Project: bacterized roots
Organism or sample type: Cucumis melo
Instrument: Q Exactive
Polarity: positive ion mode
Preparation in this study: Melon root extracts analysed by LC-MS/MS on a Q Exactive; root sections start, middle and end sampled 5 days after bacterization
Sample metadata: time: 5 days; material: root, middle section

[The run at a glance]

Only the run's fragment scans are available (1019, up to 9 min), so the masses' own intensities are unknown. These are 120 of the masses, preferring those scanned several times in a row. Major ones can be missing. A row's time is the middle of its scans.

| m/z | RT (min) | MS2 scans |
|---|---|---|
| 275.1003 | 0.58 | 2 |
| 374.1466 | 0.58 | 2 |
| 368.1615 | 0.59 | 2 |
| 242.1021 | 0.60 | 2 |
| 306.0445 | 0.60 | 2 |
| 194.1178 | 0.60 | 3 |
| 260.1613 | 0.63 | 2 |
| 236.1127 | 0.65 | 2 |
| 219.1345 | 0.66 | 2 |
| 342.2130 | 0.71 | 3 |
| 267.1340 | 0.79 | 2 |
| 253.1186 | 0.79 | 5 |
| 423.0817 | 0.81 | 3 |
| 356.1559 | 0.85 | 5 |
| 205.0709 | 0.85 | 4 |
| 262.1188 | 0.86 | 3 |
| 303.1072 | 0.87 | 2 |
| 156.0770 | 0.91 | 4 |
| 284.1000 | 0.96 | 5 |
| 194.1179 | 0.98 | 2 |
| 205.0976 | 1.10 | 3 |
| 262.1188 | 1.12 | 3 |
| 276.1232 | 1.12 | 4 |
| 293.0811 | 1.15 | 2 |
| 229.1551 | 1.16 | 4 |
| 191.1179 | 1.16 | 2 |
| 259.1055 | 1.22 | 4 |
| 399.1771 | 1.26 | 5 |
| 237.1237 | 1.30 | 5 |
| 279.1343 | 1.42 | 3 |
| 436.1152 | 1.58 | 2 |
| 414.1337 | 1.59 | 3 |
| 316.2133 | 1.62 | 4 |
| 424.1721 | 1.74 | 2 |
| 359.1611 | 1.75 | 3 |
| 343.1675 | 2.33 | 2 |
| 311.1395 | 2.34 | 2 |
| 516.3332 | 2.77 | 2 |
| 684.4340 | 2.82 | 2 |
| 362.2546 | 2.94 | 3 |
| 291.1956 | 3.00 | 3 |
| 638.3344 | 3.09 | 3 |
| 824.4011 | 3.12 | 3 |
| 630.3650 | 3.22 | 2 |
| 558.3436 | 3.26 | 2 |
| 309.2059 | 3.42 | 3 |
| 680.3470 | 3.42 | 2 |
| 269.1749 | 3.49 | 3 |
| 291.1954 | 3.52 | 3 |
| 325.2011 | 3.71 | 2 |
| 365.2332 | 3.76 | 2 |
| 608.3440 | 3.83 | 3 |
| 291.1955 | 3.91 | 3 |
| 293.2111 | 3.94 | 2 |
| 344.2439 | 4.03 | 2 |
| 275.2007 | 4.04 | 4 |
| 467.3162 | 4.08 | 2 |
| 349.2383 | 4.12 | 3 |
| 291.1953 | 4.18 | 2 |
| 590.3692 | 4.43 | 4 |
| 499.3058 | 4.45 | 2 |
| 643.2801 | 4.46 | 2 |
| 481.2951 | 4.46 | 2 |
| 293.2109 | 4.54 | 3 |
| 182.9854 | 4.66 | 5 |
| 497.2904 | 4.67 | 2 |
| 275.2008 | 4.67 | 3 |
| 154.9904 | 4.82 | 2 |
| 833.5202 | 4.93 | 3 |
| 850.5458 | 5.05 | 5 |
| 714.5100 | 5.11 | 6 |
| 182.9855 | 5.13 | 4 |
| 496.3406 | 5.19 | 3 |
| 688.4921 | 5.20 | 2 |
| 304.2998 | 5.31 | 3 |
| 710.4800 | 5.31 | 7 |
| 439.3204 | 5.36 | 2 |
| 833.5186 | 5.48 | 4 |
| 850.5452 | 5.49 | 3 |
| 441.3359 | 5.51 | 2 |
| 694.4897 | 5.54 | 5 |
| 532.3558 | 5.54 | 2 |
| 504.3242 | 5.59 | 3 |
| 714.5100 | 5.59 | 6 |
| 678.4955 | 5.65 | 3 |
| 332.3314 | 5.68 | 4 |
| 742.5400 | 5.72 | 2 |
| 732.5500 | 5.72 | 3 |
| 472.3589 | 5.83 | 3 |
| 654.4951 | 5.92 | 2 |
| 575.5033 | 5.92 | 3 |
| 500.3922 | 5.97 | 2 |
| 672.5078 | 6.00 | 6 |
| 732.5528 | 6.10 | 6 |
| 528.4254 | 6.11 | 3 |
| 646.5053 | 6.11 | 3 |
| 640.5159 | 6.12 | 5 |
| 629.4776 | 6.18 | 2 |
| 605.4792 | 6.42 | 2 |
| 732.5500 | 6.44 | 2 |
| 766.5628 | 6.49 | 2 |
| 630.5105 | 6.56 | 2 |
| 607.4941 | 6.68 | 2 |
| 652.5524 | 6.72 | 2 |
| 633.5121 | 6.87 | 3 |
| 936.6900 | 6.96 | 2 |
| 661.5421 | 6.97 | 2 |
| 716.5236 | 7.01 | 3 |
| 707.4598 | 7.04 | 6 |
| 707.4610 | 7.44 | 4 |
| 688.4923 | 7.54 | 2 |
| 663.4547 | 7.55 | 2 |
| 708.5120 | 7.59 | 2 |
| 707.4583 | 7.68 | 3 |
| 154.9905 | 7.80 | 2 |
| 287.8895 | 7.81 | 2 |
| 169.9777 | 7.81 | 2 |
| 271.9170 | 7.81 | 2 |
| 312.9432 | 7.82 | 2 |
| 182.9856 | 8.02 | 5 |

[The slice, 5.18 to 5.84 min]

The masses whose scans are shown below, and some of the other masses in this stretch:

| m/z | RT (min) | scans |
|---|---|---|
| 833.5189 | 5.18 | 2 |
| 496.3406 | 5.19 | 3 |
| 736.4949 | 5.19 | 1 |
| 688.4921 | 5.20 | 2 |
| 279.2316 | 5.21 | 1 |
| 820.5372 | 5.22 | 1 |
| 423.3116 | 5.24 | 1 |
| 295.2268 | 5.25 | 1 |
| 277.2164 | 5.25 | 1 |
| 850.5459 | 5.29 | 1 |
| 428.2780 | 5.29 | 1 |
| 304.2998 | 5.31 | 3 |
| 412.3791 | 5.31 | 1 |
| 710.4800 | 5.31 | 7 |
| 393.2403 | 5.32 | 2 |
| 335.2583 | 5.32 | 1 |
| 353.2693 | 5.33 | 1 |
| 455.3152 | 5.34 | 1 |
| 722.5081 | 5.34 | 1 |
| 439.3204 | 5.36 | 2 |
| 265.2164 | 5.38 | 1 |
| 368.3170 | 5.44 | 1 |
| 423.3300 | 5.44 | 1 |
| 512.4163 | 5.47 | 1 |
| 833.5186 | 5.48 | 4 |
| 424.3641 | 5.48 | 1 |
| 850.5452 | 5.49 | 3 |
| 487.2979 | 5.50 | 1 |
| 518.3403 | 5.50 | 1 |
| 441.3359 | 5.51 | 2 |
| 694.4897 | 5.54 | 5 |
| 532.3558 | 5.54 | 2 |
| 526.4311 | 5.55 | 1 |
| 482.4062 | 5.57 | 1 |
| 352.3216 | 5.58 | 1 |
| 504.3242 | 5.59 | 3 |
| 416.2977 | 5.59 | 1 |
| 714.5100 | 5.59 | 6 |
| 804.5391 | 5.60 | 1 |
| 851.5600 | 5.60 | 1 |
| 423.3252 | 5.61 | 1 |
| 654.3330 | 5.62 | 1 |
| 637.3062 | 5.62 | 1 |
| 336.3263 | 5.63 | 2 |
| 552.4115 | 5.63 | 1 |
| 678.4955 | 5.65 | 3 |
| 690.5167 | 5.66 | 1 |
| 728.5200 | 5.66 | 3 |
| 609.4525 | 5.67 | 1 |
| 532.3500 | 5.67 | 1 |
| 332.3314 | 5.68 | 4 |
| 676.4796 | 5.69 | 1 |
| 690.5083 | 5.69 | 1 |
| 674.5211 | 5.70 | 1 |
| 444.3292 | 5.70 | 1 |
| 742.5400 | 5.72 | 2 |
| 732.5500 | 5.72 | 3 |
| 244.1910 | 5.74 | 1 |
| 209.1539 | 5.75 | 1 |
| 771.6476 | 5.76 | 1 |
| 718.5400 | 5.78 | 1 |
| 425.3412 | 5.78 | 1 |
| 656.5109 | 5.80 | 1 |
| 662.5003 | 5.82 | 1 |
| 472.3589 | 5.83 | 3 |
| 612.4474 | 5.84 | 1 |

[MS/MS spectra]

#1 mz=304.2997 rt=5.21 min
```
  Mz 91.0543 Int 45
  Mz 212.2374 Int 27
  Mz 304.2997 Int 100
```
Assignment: The ion is C21H38N+.
Peaks: 91.0543 C7H7+; 212.2374 C14H30N+ (loss of C7H8); 304.2997 precursor

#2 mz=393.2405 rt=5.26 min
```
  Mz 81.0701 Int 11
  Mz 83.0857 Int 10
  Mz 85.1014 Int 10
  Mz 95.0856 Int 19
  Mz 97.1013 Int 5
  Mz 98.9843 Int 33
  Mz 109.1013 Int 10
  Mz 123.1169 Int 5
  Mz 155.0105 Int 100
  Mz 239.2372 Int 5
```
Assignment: The ion is C19H38O6P+.
Peaks: 81.0701 C6H9+; 83.0857 C6H11+; 85.1014 C6H13+; 95.0856 C7H11+; 97.1013 C7H13+; 98.9843 H4O4P+; 109.1013 C8H13+; 123.1169 C9H15+; 155.0105 C3H8O5P+; 239.2372 C16H31O+

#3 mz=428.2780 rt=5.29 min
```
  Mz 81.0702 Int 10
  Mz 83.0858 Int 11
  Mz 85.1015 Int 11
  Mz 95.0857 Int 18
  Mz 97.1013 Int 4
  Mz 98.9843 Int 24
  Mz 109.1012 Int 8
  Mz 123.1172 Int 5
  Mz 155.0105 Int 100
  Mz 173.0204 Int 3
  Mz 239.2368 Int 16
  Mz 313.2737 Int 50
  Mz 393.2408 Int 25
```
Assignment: Likely the lipid LPA 16:0 (C19H39O7P, [M+NH4]+).
Peaks: 81.0702 C6H9+; 83.0858 C6H11+; 85.1015 C6H13+; 95.0857 C7H11+; 97.1013 C7H13+; 98.9843 H4O4P+; 109.1012 C8H13+; 123.1172 C9H15+; 155.0105 C3H8O5P+; 239.2368 C16H31O+; 393.2408 C19H38O6P+ (loss of H2O + NH3)

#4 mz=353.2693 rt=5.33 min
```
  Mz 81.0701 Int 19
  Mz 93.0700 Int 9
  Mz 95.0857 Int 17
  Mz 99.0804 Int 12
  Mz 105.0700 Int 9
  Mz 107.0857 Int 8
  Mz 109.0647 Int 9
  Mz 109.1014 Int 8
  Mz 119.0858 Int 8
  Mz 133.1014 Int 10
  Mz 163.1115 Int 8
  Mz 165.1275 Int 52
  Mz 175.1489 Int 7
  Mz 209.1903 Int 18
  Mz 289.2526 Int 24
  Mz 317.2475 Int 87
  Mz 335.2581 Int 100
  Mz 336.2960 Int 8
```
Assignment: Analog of FA 18:2;O; mass difference +56.0262, +C3H4O. Formula C21H36O4, [M+H]+. The formula is firmer than the structure.
Peaks: 81.0701 C6H9+; 93.0700 C7H9+; 95.0857 C7H11+; 99.0804 C6H11O+; 105.0700 C8H9+; 107.0857 C8H11+; 109.1014 C8H13+; 119.0858 C9H11+; 133.1014 C10H13+; 163.1115 C11H15O+; 165.1275 C11H17O+; 175.1489 C13H19+; 289.2526 C20H33O+ (loss of CH2O2 + H2O); 317.2475 C21H33O2+ (loss of 2 H2O); 335.2581 C21H35O3+ (loss of H2O)

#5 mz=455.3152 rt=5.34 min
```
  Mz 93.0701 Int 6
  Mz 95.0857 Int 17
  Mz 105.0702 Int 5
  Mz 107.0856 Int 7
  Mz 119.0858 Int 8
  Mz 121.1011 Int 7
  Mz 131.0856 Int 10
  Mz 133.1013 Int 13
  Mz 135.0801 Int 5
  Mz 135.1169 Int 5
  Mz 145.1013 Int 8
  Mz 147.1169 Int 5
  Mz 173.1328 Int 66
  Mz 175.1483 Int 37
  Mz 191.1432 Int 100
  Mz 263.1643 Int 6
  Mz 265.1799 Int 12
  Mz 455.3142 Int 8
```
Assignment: Formula only (level 4): C29H42O4, [M+H]+.
Peaks: 93.0701 C7H9+; 95.0857 C7H11+; 105.0702 C8H9+; 107.0856 C8H11+; 119.0858 C9H11+; 131.0856 C10H11+; 133.1013 C10H13+; 135.0801 C9H11O+; 135.1169 C10H15+; 145.1013 C11H13+; 147.1169 C11H15+; 173.1328 C13H17+; 175.1483 C13H19+; 191.1432 C13H19O+; 263.1643 C16H23O3+; 265.1799 C16H25O3+; 455.3142 precursor

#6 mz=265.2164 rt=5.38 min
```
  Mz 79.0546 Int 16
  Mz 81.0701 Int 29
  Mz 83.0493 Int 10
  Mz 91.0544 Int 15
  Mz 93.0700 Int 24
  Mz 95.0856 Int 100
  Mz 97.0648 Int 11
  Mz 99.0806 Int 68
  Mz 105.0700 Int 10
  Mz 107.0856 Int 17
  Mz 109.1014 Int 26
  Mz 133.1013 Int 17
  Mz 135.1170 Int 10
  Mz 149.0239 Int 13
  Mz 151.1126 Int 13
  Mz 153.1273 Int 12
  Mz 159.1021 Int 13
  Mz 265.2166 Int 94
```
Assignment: The ion is C17H29O2+.
Peaks: 79.0546 C6H7+; 81.0701 C6H9+; 83.0493 C5H7O+; 91.0544 C7H7+; 93.0700 C7H9+; 95.0856 C7H11+; 97.0648 C6H9O+; 99.0806 C6H11O+; 105.0700 C8H9+; 107.0856 C8H11+; 109.1014 C8H13+; 133.1013 C10H13+; 135.1170 C10H15+; 151.1126 C10H15O+; 153.1273 C10H17O+; 265.2166 precursor

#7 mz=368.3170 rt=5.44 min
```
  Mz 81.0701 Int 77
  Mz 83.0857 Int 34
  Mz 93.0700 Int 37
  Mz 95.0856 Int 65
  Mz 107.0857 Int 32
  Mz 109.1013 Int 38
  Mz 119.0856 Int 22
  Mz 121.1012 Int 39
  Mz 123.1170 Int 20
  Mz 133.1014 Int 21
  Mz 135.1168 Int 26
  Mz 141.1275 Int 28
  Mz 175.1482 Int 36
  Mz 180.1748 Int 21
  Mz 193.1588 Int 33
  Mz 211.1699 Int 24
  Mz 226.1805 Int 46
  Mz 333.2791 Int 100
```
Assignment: Ion C22H42NO3+, likely [M+H]+ of C22H41NO3; structure open.
Peaks: 81.0701 C6H9+; 83.0857 C6H11+; 93.0700 C7H9+; 95.0856 C7H11+; 107.0857 C8H11+; 109.1013 C8H13+; 119.0856 C9H11+; 123.1170 C9H15+; 133.1014 C10H13+; 135.1168 C10H15+; 141.1275 C9H17O+; 175.1482 C13H19+; 180.1748 C12H22N+; 193.1588 C13H21O+; 211.1699 C13H23O2+; 226.1805 C13H24NO2+; 333.2791 C22H37O2+ (loss of H2O + NH3)

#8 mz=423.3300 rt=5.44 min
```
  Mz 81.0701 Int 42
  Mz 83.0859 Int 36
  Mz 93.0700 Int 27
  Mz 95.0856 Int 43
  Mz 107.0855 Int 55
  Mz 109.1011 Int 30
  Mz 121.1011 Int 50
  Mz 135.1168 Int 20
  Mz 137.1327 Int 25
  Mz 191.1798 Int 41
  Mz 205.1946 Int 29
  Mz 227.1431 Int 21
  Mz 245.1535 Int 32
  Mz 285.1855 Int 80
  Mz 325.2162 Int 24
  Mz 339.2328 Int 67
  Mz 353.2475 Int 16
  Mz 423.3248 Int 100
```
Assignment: Fragments with one fitting formula: 137.1327 C10H17+, 135.1168 C10H15+, 109.1011 C8H13+, 107.0855 C8H11+, 95.0856 C7H11+, 93.0700 C7H9+, 83.0859 C6H11+, 81.0701 C6H9+.

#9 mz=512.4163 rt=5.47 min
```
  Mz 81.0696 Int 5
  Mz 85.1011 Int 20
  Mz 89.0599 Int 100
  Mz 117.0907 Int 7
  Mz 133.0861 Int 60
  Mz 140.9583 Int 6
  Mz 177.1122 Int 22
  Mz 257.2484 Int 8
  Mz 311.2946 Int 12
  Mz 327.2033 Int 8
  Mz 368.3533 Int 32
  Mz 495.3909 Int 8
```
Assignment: The ion is C26H58NO8+.
Peaks: 81.0696 C6H9+; 85.1011 C6H13+; 89.0599 C4H9O2+; 117.0907 C6H13O2+; 133.0861 C6H13O3+; 177.1122 C8H17O4+; 257.2484 C16H33O2+; 327.2033 C14H31O8+; 368.3533 C23H46NO2+; 495.3909 C26H55O8+ (loss of NH3)

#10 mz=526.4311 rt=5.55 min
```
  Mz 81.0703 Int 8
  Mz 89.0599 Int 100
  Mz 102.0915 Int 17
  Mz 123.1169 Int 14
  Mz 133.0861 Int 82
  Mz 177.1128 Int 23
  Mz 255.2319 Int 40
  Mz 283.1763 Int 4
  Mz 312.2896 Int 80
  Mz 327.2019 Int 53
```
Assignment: Ion C27H60NO8+, likely [M+NH4]+ of C27H56O8; structure open. Class: Organooxygen compounds.
Structure candidates for C27H56O8 [M+NH4]+, most likely first: CCCCCCCCCCCCCOCCOCCOCCOCCOCCOCCOCCO 0.19; CCCCCCCCCCCC(C)OCCOCCOCCOCCOCCOCCOCCO (in silico) 0.10; none of these 0.71
Peaks: 81.0703 C6H9+; 123.1169 C9H15+; 255.2319 C16H31O2+; 327.2019 C14H31O8+

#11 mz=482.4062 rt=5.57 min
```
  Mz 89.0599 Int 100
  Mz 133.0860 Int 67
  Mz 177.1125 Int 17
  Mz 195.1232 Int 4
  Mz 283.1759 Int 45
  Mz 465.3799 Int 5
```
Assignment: Ion C25H56NO7+, likely [M+NH4]+ of C25H52O7; structure open.
Structure candidates for C25H52O7 [M+NH4]+, most likely first: CCCCCCCCCCCCCOCCOCCOCCOCCOCCOCCO 0.28; CCCCCCCCCCCC(C)OCCOCCOCCOCCOCCOCCO (in silico) 0.06; none of these 0.66
Peaks: 283.1759 C12H27O7+; 465.3799 C25H53O7+ (loss of NH3)

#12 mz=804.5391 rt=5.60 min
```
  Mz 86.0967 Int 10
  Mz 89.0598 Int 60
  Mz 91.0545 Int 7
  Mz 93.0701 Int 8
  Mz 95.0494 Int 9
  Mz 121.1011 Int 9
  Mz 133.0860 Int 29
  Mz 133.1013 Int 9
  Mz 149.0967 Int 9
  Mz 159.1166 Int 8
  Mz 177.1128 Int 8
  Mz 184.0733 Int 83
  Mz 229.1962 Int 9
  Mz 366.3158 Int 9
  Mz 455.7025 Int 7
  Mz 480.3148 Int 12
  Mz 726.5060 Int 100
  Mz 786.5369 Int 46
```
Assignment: Tentative composition C42H79NO11P+.
Peaks: 86.0967 C5H12N+; 91.0545 C7H7+; 93.0701 C7H9+; 95.0494 C6H7O+; 133.1013 C10H13+; 149.0967 C10H13O+; 159.1166 C12H15+; 184.0733 C5H15NO4P+; 229.1962 C17H25+; 366.3158 C26H40N+; 726.5060 C40H73NO8P+ (loss of C2H6O3)

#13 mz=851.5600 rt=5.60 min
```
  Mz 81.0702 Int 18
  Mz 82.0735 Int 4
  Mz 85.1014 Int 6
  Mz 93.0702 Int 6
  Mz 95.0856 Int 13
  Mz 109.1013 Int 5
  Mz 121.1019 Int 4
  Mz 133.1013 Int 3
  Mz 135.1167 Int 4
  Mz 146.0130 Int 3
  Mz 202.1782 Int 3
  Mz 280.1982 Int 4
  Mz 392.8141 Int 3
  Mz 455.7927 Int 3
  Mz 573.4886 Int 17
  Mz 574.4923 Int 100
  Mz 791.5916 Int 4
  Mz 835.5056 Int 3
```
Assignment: Fragments with one fitting formula: 95.0856 C7H11+, 93.0702 C7H9+, 85.1014 C6H13+, 81.0702 C6H9+.

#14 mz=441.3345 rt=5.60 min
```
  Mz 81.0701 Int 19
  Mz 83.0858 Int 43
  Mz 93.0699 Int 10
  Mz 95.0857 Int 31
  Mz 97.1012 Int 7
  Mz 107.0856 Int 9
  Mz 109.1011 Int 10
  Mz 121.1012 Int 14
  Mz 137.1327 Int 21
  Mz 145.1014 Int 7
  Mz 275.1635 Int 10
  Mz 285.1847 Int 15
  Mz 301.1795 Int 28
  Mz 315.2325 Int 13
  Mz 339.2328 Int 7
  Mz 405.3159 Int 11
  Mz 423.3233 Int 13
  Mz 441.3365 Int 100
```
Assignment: The ion is C29H45O3+. This ion alone may not settle the call.
Peaks: 81.0701 C6H9+; 83.0858 C6H11+; 93.0699 C7H9+; 95.0857 C7H11+; 97.1012 C7H13+; 107.0856 C8H11+; 109.1011 C8H13+; 137.1327 C10H17+; 145.1014 C11H13+; 275.1635 C17H23O3+; 285.1847 C19H25O2+; 301.1795 C19H25O3+; 315.2325 C21H31O2+; 339.2328 C23H31O2+; 405.3159 C29H41O+ (loss of 2 H2O); 441.3365 precursor

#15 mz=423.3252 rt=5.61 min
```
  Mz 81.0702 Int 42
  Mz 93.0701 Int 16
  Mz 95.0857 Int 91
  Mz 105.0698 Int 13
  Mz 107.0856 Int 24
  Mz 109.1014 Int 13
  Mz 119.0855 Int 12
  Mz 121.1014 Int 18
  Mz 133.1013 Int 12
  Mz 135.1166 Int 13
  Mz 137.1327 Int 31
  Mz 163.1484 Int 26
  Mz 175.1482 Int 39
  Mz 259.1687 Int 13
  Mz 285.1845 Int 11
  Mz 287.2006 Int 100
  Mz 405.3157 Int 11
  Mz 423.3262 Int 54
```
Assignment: Tentative composition C29H43O2+.
Peaks: 81.0702 C6H9+; 93.0701 C7H9+; 95.0857 C7H11+; 105.0698 C8H9+; 107.0856 C8H11+; 109.1014 C8H13+; 119.0855 C9H11+; 133.1013 C10H13+; 135.1166 C10H15+; 137.1327 C10H17+; 163.1484 C12H19+; 175.1482 C13H19+; 259.1687 C17H23O2+; 285.1845 C19H25O2+; 287.2006 C19H27O2+; 405.3157 C29H41O+ (loss of H2O); 423.3262 precursor

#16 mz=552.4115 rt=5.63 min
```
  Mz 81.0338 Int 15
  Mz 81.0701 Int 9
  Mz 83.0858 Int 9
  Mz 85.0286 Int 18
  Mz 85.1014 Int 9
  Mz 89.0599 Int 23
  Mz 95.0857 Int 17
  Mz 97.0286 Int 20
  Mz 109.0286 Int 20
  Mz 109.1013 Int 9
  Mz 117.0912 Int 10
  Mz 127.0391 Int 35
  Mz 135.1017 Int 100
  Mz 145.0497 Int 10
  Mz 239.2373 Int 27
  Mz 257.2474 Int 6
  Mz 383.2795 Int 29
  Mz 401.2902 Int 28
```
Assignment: Fragments with one fitting formula: 135.1017 C6H15O3+, 127.0391 C6H7O3+, 117.0912 C6H13O2+, 109.1013 C8H13+, 109.0286 C6H5O2+, 97.0286 C5H5O2+, 95.0857 C7H11+, 89.0599 C4H9O2+, 85.1014 C6H13+, 85.0286 C4H5O2+, 83.0858 C6H11+, 81.0701 C6H9+, 81.0338 C5H5O+.

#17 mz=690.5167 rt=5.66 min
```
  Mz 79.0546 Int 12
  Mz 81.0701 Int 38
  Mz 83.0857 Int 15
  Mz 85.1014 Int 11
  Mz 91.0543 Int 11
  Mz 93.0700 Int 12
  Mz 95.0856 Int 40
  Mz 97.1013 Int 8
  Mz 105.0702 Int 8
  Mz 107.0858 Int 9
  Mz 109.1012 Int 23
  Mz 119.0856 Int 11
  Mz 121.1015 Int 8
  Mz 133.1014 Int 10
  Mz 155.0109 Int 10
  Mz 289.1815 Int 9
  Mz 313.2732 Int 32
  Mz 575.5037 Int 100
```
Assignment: Fragments with one fitting formula: 133.1014 C10H13+, 119.0856 C9H11+, 109.1012 C8H13+, 107.0858 C8H11+, 105.0702 C8H9+, 97.1013 C7H13+, 95.0856 C7H11+, 93.0700 C7H9+, 91.0543 C7H7+, 85.1014 C6H13+, 83.0857 C6H11+, 81.0701 C6H9+, 79.0546 C6H7+.

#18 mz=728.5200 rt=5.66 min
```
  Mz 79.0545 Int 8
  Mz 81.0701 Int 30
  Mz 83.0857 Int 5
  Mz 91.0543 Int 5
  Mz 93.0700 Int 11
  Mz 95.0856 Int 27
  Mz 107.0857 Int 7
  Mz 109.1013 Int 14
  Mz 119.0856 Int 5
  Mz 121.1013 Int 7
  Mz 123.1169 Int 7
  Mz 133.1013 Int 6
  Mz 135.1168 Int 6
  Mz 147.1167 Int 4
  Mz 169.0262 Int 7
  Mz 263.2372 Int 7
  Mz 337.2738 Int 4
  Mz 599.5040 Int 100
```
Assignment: [M+NH4]+ of C40H71O8P; probably CCCCCC=CCC=CCCCCCCCC(=O)OCC(COP(=O)(O)OC)OC(=O)CCCCCCCC=CCC=CCCCCC or a near isomer.
Peaks: 79.0545 C6H7+; 81.0701 C6H9+; 83.0857 C6H11+; 91.0543 C7H7+; 93.0700 C7H9+; 95.0856 C7H11+; 107.0857 C8H11+; 109.1013 C8H13+; 119.0856 C9H11+; 123.1169 C9H15+; 133.1013 C10H13+; 135.1168 C10H15+; 169.0262 C4H10O5P+; 263.2372 C18H31O+; 599.5040 C39H67O4+

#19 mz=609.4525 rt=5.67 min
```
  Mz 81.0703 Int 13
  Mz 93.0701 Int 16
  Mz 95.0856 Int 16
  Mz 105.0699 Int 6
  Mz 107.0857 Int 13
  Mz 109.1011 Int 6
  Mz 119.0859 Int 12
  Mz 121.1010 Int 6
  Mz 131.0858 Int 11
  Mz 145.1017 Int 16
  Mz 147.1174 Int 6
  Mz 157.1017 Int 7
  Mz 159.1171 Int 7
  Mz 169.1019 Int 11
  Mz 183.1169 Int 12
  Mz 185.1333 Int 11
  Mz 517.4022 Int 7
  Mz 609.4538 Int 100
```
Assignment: The ion is C39H61O5+.
Peaks: 81.0703 C6H9+; 93.0701 C7H9+; 95.0856 C7H11+; 105.0699 C8H9+; 107.0857 C8H11+; 109.1011 C8H13+; 119.0859 C9H11+; 131.0858 C10H11+; 145.1017 C11H13+; 147.1174 C11H15+; 157.1017 C12H13+; 159.1171 C12H15+; 169.1019 C13H13+; 183.1169 C14H15+; 185.1333 C14H17+; 517.4022 C36H53O2+ (loss of C3H8O3); 609.4538 precursor

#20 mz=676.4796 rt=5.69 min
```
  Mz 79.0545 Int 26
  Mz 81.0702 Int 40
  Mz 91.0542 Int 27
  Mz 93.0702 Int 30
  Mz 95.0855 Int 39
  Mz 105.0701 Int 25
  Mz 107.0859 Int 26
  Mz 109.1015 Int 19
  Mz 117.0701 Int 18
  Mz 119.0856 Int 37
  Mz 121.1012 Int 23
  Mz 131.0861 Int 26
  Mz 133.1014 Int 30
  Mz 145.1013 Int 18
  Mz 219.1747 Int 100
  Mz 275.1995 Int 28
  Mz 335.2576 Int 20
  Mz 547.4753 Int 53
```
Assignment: Tentative composition C39H66NO8+.
Peaks: 79.0545 C6H7+; 81.0702 C6H9+; 91.0542 C7H7+; 93.0702 C7H9+; 95.0855 C7H11+; 105.0701 C8H9+; 107.0859 C8H11+; 109.1015 C8H13+; 117.0701 C9H9+; 119.0856 C9H11+; 131.0861 C10H11+; 133.1014 C10H13+; 145.1013 C11H13+; 219.1747 C15H23O+; 275.1995 C18H27O2+; 335.2576 C21H35O3+

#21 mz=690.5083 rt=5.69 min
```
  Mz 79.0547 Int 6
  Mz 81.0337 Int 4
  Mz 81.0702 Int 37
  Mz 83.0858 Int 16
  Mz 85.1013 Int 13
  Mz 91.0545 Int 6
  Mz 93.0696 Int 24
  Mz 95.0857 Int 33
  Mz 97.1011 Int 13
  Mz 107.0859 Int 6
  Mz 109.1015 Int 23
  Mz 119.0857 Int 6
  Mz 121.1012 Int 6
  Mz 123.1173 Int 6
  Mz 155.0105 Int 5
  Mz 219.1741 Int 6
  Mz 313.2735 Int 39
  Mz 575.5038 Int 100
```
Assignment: The ion is C37H73NO8P+.
Peaks: 79.0547 C6H7+; 81.0337 C5H5O+; 81.0702 C6H9+; 83.0858 C6H11+; 85.1013 C6H13+; 91.0545 C7H7+; 93.0696 C7H9+; 95.0857 C7H11+; 97.1011 C7H13+; 107.0859 C8H11+; 109.1015 C8H13+; 119.0857 C9H11+; 123.1173 C9H15+; 155.0105 C3H8O5P+; 219.1741 C15H23O+; 313.2735 C19H37O3+

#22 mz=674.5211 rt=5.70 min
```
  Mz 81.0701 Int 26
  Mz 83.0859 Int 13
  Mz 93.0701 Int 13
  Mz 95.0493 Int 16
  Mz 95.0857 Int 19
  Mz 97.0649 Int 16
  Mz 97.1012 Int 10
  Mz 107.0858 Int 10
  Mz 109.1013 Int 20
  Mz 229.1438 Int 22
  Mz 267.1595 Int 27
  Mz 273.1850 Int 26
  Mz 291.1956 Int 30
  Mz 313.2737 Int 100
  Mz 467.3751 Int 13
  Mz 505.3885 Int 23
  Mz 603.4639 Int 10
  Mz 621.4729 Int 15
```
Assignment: Tentative composition C37H72NO9+.
Peaks: 81.0701 C6H9+; 83.0859 C6H11+; 93.0701 C7H9+; 95.0493 C6H7O+; 95.0857 C7H11+; 97.0649 C6H9O+; 97.1012 C7H13+; 107.0858 C8H11+; 109.1013 C8H13+; 229.1438 C12H21O4+; 267.1595 C15H23O4+; 273.1850 C18H25O2+; 291.1956 C18H27O3+; 313.2737 C19H37O3+; 467.3751 C28H51O5+; 603.4639 C37H63O6+; 621.4729 C37H65O7+ (loss of 2 H2O + NH3)

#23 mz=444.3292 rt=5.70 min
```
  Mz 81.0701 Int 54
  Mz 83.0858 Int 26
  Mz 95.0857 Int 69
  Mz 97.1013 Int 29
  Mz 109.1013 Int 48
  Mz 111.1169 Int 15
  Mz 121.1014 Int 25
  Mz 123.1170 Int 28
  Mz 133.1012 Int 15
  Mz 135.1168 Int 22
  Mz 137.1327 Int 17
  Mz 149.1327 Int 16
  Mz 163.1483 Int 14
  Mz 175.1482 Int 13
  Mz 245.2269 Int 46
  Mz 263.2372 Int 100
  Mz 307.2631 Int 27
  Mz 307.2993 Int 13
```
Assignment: Fragments with one fitting formula: 163.1483 C12H19+, 149.1327 C11H17+, 137.1327 C10H17+, 135.1168 C10H15+, 133.1012 C10H13+, 123.1170 C9H15+, 111.1169 C8H15+, 109.1013 C8H13+, 97.1013 C7H13+, 95.0857 C7H11+, 83.0858 C6H11+, 81.0701 C6H9+.

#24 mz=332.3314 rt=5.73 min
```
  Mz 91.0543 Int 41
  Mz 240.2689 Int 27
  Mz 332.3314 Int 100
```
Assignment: [M]+ of C23H42N: Benzyl-dimethyl-tetradecylammonium, CCCCCCCCCCCCCC[N+](C)(C)Cc1ccccc1, or an isomer much like it.
Peaks: 91.0543 C7H7+; 240.2689 C16H34N+ (loss of C7H8); 332.3314 precursor

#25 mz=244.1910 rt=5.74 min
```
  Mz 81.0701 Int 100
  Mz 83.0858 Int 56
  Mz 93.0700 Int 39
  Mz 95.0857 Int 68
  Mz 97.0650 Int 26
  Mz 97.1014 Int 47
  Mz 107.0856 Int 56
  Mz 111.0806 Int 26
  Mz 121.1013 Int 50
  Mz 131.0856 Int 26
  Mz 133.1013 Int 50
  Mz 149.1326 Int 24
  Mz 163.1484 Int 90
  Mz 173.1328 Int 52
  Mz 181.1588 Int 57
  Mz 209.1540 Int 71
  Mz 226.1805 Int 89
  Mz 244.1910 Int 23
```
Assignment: The ion is C13H26NO3+.
Structure candidates for C13H25NO3 [M+H]+, most likely first: 13-amino-13-oxotridecanoic acid, NC(=O)CCCCCCCCCCCC(=O)O (in silico) 0.13; none of these 0.87
Peaks: 81.0701 C6H9+; 83.0858 C6H11+; 93.0700 C7H9+; 95.0857 C7H11+; 97.0650 C6H9O+; 97.1014 C7H13+; 107.0856 C8H11+; 111.0806 C7H11O+; 131.0856 C10H11+; 133.1013 C10H13+; 149.1326 C11H17+; 163.1484 C12H19+; 173.1328 C13H17+; 181.1588 C12H21O+ (loss of CH5NO2); 209.1540 C13H21O2+ (loss of H2O + NH3); 226.1805 C13H24NO2+ (loss of H2O); 244.1910 precursor

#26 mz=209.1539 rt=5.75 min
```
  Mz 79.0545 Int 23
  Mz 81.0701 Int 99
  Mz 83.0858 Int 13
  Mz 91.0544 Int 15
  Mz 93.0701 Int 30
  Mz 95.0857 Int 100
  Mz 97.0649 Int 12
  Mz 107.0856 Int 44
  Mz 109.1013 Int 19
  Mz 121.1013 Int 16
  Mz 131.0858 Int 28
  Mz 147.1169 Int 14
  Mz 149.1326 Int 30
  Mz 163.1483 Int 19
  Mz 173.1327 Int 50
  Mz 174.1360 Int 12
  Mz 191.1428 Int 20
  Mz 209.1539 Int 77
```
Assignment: The ion is C13H21O2+.
Peaks: 79.0545 C6H7+; 81.0701 C6H9+; 83.0858 C6H11+; 91.0544 C7H7+; 93.0701 C7H9+; 95.0857 C7H11+; 97.0649 C6H9O+; 107.0856 C8H11+; 109.1013 C8H13+; 131.0858 C10H11+; 147.1169 C11H15+ (loss of C2H6O2); 149.1326 C11H17+ (loss of C2H4O2); 163.1483 C12H19+ (loss of CH2O2); 173.1327 C13H17+ (loss of 2 H2O); 191.1428 C13H19O+ (loss of H2O); 209.1539 precursor

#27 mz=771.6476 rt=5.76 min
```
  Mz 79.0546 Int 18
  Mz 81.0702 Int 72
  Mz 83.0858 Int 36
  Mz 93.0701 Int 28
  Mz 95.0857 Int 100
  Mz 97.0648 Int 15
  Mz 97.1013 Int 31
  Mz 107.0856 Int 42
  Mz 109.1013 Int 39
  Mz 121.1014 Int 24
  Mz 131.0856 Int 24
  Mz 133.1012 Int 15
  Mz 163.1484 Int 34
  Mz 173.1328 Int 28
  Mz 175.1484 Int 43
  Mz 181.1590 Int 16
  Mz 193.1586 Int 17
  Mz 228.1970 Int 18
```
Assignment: Fragments with one fitting formula: 173.1328 C13H17+, 163.1484 C12H19+, 133.1012 C10H13+, 131.0856 C10H11+, 109.1013 C8H13+, 107.0856 C8H11+, 97.1013 C7H13+, 95.0857 C7H11+, 93.0701 C7H9+, 83.0858 C6H11+, 81.0702 C6H9+, 79.0546 C6H7+.

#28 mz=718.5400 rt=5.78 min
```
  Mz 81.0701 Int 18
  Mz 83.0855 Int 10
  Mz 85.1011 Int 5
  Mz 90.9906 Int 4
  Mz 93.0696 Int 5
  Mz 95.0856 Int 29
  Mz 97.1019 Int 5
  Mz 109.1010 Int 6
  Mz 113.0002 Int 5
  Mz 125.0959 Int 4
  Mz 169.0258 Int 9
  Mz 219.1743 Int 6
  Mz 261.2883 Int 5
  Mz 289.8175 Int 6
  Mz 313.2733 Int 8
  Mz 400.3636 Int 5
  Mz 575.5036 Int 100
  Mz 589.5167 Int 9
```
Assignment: Tentatively 1-palmitoyl-2-linoleoyl-glycero-3-phosphoethanol, CCCCCC=CCC=CCCCCCCCC(=O)OC(COC(=O)CCCCCCCCCCCCCCC)COP(=O)(O)OCC or a related isomer (C39H73O8P, [M+NH4]+).
Peaks: 81.0701 C6H9+; 83.0855 C6H11+; 85.1011 C6H13+; 93.0696 C7H9+; 95.0856 C7H11+; 97.1019 C7H13+; 109.1010 C8H13+; 113.0002 CH6O4P+; 125.0959 C8H13O+; 169.0258 C4H10O5P+; 219.1743 C15H23O+; 313.2733 C19H37O3+; 575.5036 C37H67O4+; 589.5167 C38H69O4+

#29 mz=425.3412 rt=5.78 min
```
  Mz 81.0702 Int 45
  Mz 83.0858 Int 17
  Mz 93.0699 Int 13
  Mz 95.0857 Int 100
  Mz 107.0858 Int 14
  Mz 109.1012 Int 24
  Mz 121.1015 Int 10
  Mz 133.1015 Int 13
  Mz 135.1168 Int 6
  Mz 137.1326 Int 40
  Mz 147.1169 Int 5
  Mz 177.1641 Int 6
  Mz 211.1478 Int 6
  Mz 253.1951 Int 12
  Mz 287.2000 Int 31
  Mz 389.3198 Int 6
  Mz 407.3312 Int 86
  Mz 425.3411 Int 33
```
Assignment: The ion is C29H45O2+.
Peaks: 81.0702 C6H9+; 83.0858 C6H11+; 93.0699 C7H9+; 95.0857 C7H11+; 107.0858 C8H11+; 109.1012 C8H13+; 133.1015 C10H13+; 135.1168 C10H15+; 137.1326 C10H17+; 147.1169 C11H15+; 177.1641 C13H21+; 211.1478 C16H19+; 253.1951 C19H25+; 287.2000 C19H27O2+; 389.3198 C29H41+ (loss of 2 H2O); 407.3312 C29H43O+ (loss of H2O); 425.3411 precursor

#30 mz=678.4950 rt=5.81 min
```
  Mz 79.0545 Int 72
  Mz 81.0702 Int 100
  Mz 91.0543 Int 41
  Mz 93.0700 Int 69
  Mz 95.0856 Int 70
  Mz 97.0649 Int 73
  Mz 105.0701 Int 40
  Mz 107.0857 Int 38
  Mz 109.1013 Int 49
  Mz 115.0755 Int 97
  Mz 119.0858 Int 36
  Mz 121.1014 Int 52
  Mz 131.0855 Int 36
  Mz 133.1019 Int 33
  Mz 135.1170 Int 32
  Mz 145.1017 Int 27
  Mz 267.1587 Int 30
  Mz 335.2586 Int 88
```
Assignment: The ion is C37H69NNaO8+. This ion alone may not settle the call.
Peaks: 79.0545 C6H7+; 81.0702 C6H9+; 91.0543 C7H7+; 93.0700 C7H9+; 95.0856 C7H11+; 97.0649 C6H9O+; 105.0701 C8H9+; 107.0857 C8H11+; 109.1013 C8H13+; 115.0755 C6H11O2+; 119.0858 C9H11+; 131.0855 C10H11+; 133.1019 C10H13+; 135.1170 C10H15+; 145.1017 C11H13+; 267.1587 C15H23O4+; 335.2586 C21H35O3+

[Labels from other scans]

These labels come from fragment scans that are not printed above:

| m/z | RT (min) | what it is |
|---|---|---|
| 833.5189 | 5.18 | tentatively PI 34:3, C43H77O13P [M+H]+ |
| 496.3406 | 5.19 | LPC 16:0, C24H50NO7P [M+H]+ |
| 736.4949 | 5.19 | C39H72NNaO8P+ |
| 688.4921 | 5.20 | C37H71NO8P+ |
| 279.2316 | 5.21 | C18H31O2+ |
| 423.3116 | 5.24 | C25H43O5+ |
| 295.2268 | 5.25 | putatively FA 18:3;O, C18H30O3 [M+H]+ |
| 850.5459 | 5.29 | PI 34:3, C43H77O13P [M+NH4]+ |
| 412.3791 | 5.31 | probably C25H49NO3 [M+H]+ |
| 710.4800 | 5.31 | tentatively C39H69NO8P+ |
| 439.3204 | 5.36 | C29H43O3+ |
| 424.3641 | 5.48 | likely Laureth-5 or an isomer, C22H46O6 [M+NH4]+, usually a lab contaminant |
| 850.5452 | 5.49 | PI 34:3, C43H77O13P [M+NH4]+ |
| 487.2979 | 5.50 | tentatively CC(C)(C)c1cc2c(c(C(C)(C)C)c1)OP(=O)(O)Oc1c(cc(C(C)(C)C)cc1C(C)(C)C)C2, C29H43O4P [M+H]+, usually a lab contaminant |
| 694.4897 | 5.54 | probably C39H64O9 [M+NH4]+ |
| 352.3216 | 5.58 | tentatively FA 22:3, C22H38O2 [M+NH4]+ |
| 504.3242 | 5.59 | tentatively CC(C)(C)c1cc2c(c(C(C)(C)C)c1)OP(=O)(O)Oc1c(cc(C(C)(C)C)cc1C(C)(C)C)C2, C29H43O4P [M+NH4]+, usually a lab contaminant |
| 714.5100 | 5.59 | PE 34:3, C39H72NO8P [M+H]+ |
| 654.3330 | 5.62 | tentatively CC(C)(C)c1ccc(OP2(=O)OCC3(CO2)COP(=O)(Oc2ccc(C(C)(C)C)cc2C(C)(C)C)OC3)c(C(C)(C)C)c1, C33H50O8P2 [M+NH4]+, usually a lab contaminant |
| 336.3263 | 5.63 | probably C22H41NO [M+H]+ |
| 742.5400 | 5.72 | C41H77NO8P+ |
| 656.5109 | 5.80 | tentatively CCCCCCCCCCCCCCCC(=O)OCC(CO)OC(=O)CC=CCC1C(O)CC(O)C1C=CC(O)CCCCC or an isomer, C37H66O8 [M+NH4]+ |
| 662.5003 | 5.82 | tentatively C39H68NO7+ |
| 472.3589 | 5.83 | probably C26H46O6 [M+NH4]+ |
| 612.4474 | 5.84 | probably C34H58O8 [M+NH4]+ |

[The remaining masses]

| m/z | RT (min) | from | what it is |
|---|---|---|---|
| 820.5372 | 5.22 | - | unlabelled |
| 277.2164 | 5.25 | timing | probably [M+H-H2O]+ of the molecule that gives 295.2268 (putatively FA 18:3;O) |
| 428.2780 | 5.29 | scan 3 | likely LPA 16:0, C19H39O7P [M+NH4]+ |
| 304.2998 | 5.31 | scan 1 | C21H38N+ |
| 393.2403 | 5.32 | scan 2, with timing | probably [M+H-H2O]+ of the molecule that gives 428.2780 (likely LPA 16:0) |
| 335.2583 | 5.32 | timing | probably [M+H-H2O]+ of the molecule that gives 353.2693 (C21H36O4) |
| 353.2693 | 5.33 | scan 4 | probably C21H36O4 [M+H]+ |
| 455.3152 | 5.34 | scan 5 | probably C29H42O4 [M+H]+ |
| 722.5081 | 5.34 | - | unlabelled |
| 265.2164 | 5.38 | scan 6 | C17H29O2+ |
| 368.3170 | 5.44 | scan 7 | probably C22H41NO3 [M+H]+ |
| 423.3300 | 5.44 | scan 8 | unlabelled |
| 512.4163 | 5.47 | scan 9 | C26H58NO8+ |
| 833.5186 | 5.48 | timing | probably [M+H]+ of the molecule that gives 850.5452 (PI 34:3) |
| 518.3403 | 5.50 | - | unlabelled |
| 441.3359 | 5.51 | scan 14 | probably C29H45O3+ |
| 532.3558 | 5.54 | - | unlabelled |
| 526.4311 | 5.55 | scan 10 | probably C27H56O8 [M+NH4]+ |
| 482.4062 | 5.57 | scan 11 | probably C25H52O7 [M+NH4]+ |
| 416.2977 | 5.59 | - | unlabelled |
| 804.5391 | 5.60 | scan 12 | tentatively C42H79NO11P+ |
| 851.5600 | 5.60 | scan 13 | unlabelled |
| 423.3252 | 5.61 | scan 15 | tentatively C29H43O2+ |
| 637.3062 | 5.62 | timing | probably [M+H]+ of the molecule that gives 654.3330 (C33H50O8P2), usually a lab contaminant |
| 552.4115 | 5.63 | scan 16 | unlabelled |
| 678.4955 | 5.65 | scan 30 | probably C37H69NNaO8+ |
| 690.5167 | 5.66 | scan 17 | unlabelled |
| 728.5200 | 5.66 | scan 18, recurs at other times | likely CCCCCC=CCC=CCCCCCCCC(=O)OCC(COP(=O)(O)OC)OC(=O)CCCCCCCC=CCC=CCCCCC or an isomer, C40H71O8P [M+NH4]+ (perhaps background, or a peak's tail) |
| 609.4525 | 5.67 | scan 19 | C39H61O5+ |
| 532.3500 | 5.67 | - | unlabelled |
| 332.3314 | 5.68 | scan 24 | Benzyl-dimethyl-tetradecylammonium or an isomer, C23H42N [M]+, usually a lab contaminant |
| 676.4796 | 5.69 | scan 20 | tentatively C39H66NO8+ |
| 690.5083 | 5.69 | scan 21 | C37H73NO8P+ |
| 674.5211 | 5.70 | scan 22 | tentatively C37H72NO9+ |
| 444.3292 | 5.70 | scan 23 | unlabelled |
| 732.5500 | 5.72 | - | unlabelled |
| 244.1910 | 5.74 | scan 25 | C13H26NO3+ |
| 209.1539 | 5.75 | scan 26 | C13H21O2+ |
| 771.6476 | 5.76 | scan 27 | unlabelled |
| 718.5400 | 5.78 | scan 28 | tentatively 1-palmitoyl-2-linoleoyl-glycero-3-phosphoethanol or an isomer, C39H73O8P [M+NH4]+ |
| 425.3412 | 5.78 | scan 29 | C29H45O2+ |

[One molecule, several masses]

- At 5.25 min, 2 masses probably come from one molecule, putatively FA 18:3;O (C18H30O3): 295.2268 [M+H]+ and 277.2164 [M+H-H2O]+.
- At 5.29 min, 2 masses probably come from one molecule, likely LPA 16:0 (C19H39O7P): 428.2780 [M+NH4]+ and 393.2403 [M+H-H2O]+.
- At 5.33 min, 2 masses probably come from one molecule, C21H36O4: 353.2693 [M+H]+ and 335.2583 [M+H-H2O]+.
- At 5.49 min, 2 masses probably come from one molecule, PI 34:3 (C43H77O13P): 850.5452 [M+NH4]+ and 833.5186 [M+H]+.
- At 5.62 min, 2 masses probably come from one molecule, tentatively CC(C)(C)c1ccc(OP2(=O)OCC3(CO2)COP(=O)(Oc2ccc(C(C)(C)C)cc2C(C)(C)C)OC3)c(C(C)(C)C)c1 (C33H50O8P2), usually a lab contaminant: 654.3330 [M+NH4]+ and 637.3062 [M+H]+.